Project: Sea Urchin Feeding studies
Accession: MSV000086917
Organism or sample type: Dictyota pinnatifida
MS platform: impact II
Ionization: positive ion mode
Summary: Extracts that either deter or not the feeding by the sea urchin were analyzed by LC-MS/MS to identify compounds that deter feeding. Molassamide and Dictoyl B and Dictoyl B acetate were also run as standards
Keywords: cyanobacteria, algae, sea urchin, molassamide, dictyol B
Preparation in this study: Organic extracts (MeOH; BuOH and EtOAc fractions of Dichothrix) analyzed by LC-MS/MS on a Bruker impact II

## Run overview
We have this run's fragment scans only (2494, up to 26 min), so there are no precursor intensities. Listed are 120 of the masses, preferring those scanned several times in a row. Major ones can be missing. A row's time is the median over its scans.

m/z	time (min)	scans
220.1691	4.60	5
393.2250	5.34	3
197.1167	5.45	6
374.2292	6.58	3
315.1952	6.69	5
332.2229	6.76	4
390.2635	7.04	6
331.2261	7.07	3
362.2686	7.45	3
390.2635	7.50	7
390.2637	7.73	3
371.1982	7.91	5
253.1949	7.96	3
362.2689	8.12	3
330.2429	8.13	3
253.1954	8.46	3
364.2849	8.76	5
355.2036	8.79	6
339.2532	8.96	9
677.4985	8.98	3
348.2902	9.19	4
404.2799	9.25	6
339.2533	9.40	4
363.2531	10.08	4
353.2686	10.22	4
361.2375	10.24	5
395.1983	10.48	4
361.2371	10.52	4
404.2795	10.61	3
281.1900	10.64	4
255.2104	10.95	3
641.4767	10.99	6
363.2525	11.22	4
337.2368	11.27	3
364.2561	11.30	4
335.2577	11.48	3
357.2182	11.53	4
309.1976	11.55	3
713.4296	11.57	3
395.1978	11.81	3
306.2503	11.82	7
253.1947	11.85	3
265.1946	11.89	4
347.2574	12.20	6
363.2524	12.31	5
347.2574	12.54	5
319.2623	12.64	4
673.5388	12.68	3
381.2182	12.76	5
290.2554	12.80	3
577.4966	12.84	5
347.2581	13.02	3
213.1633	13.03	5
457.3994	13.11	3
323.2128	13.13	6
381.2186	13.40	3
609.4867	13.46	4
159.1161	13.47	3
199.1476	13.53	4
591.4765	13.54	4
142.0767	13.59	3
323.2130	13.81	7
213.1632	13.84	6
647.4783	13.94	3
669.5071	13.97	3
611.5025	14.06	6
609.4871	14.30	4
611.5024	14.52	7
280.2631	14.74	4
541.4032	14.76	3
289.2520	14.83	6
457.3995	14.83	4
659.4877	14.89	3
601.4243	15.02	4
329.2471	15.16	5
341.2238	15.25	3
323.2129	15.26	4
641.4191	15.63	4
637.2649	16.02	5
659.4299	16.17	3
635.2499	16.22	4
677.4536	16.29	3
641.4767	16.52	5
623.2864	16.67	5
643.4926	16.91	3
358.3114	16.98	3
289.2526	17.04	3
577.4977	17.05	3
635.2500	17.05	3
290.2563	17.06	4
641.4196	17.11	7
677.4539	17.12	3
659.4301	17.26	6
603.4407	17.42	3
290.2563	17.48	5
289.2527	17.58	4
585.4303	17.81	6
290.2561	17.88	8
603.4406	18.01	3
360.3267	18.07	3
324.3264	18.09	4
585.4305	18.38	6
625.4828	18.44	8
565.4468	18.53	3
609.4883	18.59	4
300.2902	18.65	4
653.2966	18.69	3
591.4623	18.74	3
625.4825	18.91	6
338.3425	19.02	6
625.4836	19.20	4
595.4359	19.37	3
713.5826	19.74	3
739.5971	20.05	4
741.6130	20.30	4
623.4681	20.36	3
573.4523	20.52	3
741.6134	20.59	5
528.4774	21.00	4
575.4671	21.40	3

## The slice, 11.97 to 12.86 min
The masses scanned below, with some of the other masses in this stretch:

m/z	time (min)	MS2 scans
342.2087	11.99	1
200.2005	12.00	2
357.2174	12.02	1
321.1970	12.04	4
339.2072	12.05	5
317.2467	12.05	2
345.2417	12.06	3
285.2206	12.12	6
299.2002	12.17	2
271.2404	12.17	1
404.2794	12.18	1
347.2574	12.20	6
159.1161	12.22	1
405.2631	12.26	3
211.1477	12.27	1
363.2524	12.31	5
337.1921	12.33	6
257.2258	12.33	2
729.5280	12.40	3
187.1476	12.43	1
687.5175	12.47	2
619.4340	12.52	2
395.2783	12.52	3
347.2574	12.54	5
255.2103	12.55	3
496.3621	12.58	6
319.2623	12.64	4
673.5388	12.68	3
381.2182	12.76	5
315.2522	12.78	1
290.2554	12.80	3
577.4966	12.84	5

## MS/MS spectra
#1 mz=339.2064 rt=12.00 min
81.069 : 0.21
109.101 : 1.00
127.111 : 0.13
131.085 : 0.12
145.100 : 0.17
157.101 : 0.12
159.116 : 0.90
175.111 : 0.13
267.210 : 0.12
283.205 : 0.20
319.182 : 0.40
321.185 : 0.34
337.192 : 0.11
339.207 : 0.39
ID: Fragments with one fitting formula: 109.101 C8H13+, 81.069 C6H9+.

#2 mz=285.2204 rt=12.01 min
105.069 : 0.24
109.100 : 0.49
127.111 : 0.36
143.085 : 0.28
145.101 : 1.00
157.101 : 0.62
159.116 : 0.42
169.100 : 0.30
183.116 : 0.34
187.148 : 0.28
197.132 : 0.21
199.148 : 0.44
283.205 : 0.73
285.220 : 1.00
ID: Ion formula C20H29O+; adduct and structure open.
Annotated peaks:
  285.220 = C20H29O+ (precursor)
  109.100 = C8H13+ (loss of C12H16O)
  105.069 = C8H9+ (loss of C12H20O)

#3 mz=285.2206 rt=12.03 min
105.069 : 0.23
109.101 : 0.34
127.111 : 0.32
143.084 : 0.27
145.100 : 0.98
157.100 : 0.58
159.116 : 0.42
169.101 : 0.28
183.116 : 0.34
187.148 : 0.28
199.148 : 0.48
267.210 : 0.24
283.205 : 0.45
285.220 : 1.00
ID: Ion formula C20H29O+; adduct and structure open.
Annotated peaks:
  285.220 = C20H29O+ (precursor)
  267.210 = C20H27+ (loss of H2O)
  109.101 = C8H13+ (loss of C12H16O)
  105.069 = C8H9+ (loss of C12H20O)

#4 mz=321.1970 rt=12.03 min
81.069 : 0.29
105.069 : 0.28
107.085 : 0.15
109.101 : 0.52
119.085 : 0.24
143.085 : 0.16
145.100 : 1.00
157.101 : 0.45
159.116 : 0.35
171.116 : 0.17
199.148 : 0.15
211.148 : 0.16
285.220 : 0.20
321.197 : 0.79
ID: Neutral losses: HCl to 285.220. Fragments with one fitting formula: 119.085 C9H11+, 109.101 C8H13+, 107.085 C8H11+, 105.069 C8H9+, 81.069 C6H9+. Tentative formulas, best first: C20H30ClO+ 0.26; C21H25N2O+ 0.13. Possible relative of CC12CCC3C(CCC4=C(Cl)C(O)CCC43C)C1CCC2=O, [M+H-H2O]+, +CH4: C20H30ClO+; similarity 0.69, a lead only.

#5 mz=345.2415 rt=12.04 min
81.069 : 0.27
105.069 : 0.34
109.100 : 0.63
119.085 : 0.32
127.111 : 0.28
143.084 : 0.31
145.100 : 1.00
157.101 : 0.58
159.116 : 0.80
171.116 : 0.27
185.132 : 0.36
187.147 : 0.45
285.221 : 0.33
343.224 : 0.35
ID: Ion formula C22H33O3+; adduct and structure open.
Annotated peaks:
  285.221 = C20H29O+ (loss of C2H4O2)
  119.085 = C9H11+
  109.100 = C8H13+
  105.069 = C8H9+
  81.069 = C6H9+

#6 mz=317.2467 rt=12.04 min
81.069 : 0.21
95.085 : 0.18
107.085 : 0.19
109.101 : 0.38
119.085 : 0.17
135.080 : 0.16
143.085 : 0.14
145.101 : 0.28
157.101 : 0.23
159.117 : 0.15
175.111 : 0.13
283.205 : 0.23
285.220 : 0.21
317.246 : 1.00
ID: Ion formula C21H33O2+; adduct and structure open.
Annotated peaks:
  317.246 = C21H33O2+ (precursor)
  285.220 = C20H29O+ (loss of CH4O)
  283.205 = C20H27O+
  175.111 = C12H15O+ (loss of C9H18O)
  135.080 = C9H11O+ (loss of C12H22O)
  119.085 = C9H11+ (loss of C12H22O2)
  109.101 = C8H13+
  107.085 = C8H11+
  95.085 = C7H11+
  81.069 = C6H9+

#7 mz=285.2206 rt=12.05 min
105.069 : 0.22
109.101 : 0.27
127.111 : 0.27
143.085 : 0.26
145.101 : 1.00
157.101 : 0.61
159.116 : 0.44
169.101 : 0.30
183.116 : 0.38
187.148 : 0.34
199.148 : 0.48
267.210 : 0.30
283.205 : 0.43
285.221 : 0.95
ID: Ion formula C20H29O+; adduct and structure open.
Annotated peaks:
  285.221 = C20H29O+ (precursor)
  267.210 = C20H27+ (loss of H2O)
  109.101 = C8H13+ (loss of C12H16O)
  105.069 = C8H9+ (loss of C12H20O)

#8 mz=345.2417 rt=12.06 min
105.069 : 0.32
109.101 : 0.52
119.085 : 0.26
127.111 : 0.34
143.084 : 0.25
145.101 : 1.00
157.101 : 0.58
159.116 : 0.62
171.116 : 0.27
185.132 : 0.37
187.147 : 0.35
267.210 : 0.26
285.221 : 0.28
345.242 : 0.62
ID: Ion formula C22H33O3+; adduct and structure open.
Annotated peaks:
  345.242 = C22H33O3+ (precursor)
  285.221 = C20H29O+ (loss of C2H4O2)
  267.210 = C20H27+ (loss of C2H6O3)
  119.085 = C9H11+
  109.101 = C8H13+
  105.069 = C8H9+

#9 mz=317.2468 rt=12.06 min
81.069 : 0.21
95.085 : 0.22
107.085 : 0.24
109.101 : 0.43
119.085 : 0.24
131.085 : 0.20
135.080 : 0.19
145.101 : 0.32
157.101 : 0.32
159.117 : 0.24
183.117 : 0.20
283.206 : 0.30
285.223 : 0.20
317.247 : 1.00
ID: Ion formula C21H33O2+; adduct and structure open.
Annotated peaks:
  317.247 = C21H33O2+ (precursor)
  283.206 = C20H27O+
  135.080 = C9H11O+ (loss of C12H22O)
  119.085 = C9H11+ (loss of C12H22O2)
  109.101 = C8H13+
  107.085 = C8H11+
  95.085 = C7H11+
  81.069 = C6H9+

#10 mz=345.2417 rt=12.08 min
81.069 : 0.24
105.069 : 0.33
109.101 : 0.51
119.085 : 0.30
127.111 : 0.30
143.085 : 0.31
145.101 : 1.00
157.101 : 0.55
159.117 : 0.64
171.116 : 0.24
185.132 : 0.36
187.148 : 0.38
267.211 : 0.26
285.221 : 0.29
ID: Ion formula C22H33O3+; adduct and structure open.
Annotated peaks:
  285.221 = C20H29O+ (loss of C2H4O2)
  267.211 = C20H27+ (loss of C2H6O3)
  119.085 = C9H11+
  109.101 = C8H13+
  105.069 = C8H9+
  81.069 = C6H9+

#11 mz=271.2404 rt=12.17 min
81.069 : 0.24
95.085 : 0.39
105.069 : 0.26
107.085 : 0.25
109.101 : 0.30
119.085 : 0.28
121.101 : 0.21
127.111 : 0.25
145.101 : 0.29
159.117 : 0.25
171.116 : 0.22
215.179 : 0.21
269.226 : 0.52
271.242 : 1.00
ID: Ion formula C20H31+; adduct and structure open.
Annotated peaks:
  271.242 = C20H31+ (precursor)
  215.179 = C16H23+ (loss of C4H8)
  119.085 = C9H11+ (loss of C11H20)
  109.101 = C8H13+ (loss of C12H18)
  107.085 = C8H11+ (loss of C12H20)
  105.069 = C8H9+ (loss of C12H22)
  95.085 = C7H11+ (loss of C13H20)
  81.069 = C6H9+ (loss of C14H22)

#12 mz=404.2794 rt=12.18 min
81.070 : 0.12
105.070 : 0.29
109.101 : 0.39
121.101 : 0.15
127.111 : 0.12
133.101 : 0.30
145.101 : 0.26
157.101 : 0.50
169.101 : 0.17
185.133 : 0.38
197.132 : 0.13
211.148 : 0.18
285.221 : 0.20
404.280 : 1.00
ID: Ion formula C24H38NO4+; adduct and structure open.
Annotated peaks:
  404.280 = C24H38NO4+ (precursor)
  285.221 = C20H29O+ (loss of C4H9NO3)
  109.101 = C8H13+
  105.070 = C8H9+
  81.070 = C6H9+

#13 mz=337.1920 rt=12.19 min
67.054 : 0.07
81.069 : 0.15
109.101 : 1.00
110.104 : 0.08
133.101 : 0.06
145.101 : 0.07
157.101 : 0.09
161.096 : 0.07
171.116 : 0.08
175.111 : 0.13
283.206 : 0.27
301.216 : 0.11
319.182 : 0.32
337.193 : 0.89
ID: Fragments with one fitting formula: 109.101 C8H13+, 81.069 C6H9+, 67.054 C5H7+. Tentative formulas, best first: C20H30ClO2+ 0.43.

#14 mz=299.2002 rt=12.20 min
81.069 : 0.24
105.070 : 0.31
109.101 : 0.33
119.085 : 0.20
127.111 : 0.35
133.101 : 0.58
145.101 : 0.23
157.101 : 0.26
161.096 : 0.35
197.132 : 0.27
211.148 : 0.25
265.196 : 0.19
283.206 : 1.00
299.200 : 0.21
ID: Ion formula C20H27O2+; adduct and structure open.
Annotated peaks:
  299.200 = C20H27O2+ (precursor)
  161.096 = C11H13O+ (loss of C9H14O)
  119.085 = C9H11+ (loss of C11H16O2)
  109.101 = C8H13+ (loss of C12H14O2)
  105.070 = C8H9+ (loss of C12H18O2)
  81.069 = C6H9+

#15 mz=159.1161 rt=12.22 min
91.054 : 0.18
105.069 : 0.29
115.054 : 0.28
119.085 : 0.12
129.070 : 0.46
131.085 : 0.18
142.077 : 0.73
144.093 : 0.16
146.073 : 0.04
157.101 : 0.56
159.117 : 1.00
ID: Best ion formula, uncertain: C12H15+.
Annotated peaks:
  144.093 = C11H12+•
  129.070 = C10H9+ (loss of C2H6)
  119.085 = C9H11+ (loss of C3H4)
  115.054 = C9H7+ (loss of C3H8)
  105.069 = C8H9+ (loss of C4H6)
  91.054 = C7H7+ (loss of C5H8)

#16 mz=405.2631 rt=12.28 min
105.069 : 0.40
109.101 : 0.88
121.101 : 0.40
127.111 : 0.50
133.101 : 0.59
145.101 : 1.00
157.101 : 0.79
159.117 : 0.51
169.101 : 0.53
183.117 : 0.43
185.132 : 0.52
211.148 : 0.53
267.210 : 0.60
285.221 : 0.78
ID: C24H37O5+; most likely C24H36O5 as [M+H]+. No structure assigned.
Annotated peaks:
  285.221 = C20H29O+ (loss of C4H8O4)
  267.210 = C20H27+ (loss of C4H10O5)
  109.101 = C8H13+
  105.069 = C8H9+

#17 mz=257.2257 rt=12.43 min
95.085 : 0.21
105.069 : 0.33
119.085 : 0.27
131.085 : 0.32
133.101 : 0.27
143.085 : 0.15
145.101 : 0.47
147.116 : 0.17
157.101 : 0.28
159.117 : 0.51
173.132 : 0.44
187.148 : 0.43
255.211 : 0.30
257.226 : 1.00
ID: Ion formula C19H29+; adduct and structure open.
Annotated peaks:
  257.226 = C19H29+ (precursor)
  119.085 = C9H11+ (loss of C10H18)
  105.069 = C8H9+ (loss of C11H20)
  95.085 = C7H11+ (loss of C12H18)

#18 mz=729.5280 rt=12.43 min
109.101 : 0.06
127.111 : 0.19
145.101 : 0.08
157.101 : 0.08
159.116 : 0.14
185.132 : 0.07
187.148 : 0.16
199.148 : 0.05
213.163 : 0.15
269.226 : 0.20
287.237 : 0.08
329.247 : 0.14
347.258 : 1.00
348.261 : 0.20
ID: Ion formula C44H73O8+; adduct and structure open. Likely class: Prenol lipids.
Annotated peaks:
  347.258 = C22H35O3+
  329.247 = C22H33O2+
  287.237 = C20H31O+
  269.226 = C20H29+
  213.163 = C16H21+
  109.101 = C8H13+

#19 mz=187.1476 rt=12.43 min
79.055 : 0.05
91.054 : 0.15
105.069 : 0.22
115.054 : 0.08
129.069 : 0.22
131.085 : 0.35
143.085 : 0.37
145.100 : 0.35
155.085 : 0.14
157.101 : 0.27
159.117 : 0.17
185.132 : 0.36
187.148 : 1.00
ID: Ion formula C14H19+; adduct and structure open.
Annotated peaks:
  129.069 = C10H9+ (loss of C4H10)
  115.054 = C9H7+ (loss of C5H12)
  105.069 = C8H9+ (loss of C6H10)
  91.054 = C7H7+ (loss of C7H12)
  79.055 = C6H7+ (loss of C8H12)

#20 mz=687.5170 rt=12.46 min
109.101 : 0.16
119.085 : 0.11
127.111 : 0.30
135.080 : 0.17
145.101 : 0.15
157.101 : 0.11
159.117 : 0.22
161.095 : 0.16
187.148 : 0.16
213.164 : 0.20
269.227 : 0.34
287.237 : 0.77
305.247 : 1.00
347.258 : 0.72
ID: Tentative formulas, best first: C42H71O7+ 0.71. If right, neutral C42H70O7, [M+H]+. If C42H71O7+: assigned product ions: 347.258 C22H35O3+, 305.247 C20H33O2+, 287.237 C20H31O+, 269.227 C20H29+, 213.164 C16H21+, 161.095 C11H13O+, 135.080 C9H11O+, 119.085 C9H11+, 109.101 C8H13+.

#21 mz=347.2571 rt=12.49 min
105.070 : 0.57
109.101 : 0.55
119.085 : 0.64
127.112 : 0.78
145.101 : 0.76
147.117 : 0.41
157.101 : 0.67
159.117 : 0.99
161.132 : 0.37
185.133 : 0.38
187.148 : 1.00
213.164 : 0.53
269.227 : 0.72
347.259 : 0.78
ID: Ion formula C22H35O3+; adduct and structure open. Likely class: Prenol lipids.
Annotated peaks:
  347.259 = C22H35O3+ (precursor)
  269.227 = C20H29+ (loss of C2H6O3)
  213.164 = C16H21+ (loss of C6H14O3)
  161.132 = C12H17+ (loss of C10H18O3)
  119.085 = C9H11+
  109.101 = C8H13+
  105.070 = C8H9+

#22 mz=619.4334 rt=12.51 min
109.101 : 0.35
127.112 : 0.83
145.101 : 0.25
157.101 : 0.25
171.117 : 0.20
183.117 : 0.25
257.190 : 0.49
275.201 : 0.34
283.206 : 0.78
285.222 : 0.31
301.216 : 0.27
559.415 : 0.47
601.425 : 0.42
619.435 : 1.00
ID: Ion formula C40H59O5+; adduct and structure open. Likely class: Prenol lipids.
Annotated peaks:
  619.435 = C40H59O5+ (precursor)
  601.425 = C40H57O4+ (loss of H2O)
  559.415 = C38H55O3+ (loss of C2H4O2)
  301.216 = C20H29O2+
  285.222 = C20H29O+
  283.206 = C20H27O+
  275.201 = C18H27O2+
  257.190 = C18H25O+
  109.101 = C8H13+

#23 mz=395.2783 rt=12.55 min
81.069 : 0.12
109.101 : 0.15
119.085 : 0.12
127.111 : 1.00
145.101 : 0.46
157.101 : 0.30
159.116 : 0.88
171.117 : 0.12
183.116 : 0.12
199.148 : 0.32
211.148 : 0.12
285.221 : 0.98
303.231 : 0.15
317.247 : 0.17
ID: Best ion formula, uncertain: C23H39O5+.
Annotated peaks:
  317.247 = C21H33O2+ (loss of C2H6O3)
  303.231 = C20H31O2+ (loss of C3H8O3)
  285.221 = C20H29O+
  119.085 = C9H11+
  109.101 = C8H13+
  81.069 = C6H9+

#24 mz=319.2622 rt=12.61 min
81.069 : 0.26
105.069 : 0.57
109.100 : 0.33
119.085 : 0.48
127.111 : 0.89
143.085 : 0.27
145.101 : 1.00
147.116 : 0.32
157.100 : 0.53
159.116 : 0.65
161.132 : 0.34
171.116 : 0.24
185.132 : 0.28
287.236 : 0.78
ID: Ion formula C21H35O2+; adduct and structure open.
Annotated peaks:
  287.236 = C20H31O+ (loss of CH4O)
  161.132 = C12H17+ (loss of C9H18O2)
  119.085 = C9H11+
  109.100 = C8H13+
  105.069 = C8H9+
  81.069 = C6H9+

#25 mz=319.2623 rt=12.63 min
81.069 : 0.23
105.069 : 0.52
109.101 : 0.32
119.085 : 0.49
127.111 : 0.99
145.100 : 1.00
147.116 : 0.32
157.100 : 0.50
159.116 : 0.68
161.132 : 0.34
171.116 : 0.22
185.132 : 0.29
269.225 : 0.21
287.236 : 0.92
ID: Ion formula C21H35O2+; adduct and structure open.
Annotated peaks:
  287.236 = C20H31O+ (loss of CH4O)
  269.225 = C20H29+
  161.132 = C12H17+ (loss of C9H18O2)
  119.085 = C9H11+
  109.101 = C8H13+
  105.069 = C8H9+
  81.069 = C6H9+

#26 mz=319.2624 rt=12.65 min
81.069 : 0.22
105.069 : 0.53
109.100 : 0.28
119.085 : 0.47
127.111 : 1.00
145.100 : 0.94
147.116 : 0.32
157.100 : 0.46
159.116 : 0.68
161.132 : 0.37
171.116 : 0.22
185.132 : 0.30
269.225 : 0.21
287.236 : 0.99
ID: Ion formula C21H35O2+; adduct and structure open.
Annotated peaks:
  287.236 = C20H31O+ (loss of CH4O)
  269.225 = C20H29+
  161.132 = C12H17+ (loss of C9H18O2)
  119.085 = C9H11+
  109.100 = C8H13+
  105.069 = C8H9+
  81.069 = C6H9+

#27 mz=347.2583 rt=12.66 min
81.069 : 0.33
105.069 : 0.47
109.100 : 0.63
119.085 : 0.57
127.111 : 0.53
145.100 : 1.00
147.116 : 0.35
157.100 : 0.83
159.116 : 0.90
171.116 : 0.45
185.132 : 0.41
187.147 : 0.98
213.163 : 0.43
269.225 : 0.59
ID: Ion formula C22H35O3+; adduct and structure open. Likely class: Prenol lipids.
Annotated peaks:
  269.225 = C20H29+ (loss of C2H6O3)
  213.163 = C16H21+ (loss of C6H14O3)
  119.085 = C9H11+
  109.100 = C8H13+
  105.069 = C8H9+
  81.069 = C6H9+

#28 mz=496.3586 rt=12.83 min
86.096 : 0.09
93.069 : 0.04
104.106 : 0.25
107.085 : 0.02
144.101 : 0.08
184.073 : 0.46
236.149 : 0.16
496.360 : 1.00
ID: Fragments with one fitting formula: 104.106 C5H14NO+, 93.069 C7H9+, 86.096 C5H12N+. Possible markers: 104.106 (choline).

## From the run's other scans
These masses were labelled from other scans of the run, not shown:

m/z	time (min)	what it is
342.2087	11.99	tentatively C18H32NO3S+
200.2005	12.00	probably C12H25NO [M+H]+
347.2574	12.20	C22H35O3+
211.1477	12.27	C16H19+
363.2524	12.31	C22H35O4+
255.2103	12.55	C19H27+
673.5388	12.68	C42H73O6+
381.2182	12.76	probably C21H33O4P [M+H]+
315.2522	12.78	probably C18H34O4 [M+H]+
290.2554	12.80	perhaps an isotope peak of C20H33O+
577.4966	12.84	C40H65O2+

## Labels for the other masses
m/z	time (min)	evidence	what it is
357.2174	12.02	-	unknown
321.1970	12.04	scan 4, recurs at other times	unknown (perhaps background, or a peak's tail)
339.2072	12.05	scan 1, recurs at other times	unknown (perhaps background, or a peak's tail)
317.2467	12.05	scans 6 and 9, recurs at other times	C21H33O2+ (perhaps background, or a peak's tail)
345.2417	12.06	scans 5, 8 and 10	C22H33O3+
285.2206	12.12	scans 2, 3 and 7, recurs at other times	C20H29O+ (perhaps background, or a peak's tail)
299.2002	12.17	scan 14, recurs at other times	C20H27O2+ (perhaps background, or a peak's tail)
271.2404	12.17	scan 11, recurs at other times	C20H31+ (perhaps background, or a peak's tail)
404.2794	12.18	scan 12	C24H38NO4+
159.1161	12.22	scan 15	tentatively C12H15+
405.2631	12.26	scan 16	probably C24H36O5 [M+H]+
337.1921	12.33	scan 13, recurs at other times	unknown (perhaps background, or a peak's tail)
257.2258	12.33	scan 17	C19H29+
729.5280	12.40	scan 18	C44H73O8+
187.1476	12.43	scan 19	C14H19+
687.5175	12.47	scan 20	unknown
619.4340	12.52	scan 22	C40H59O5+
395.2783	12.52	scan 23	tentatively C23H39O5+
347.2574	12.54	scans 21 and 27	C22H35O3+
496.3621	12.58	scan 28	unknown
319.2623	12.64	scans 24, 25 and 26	C21H35O2+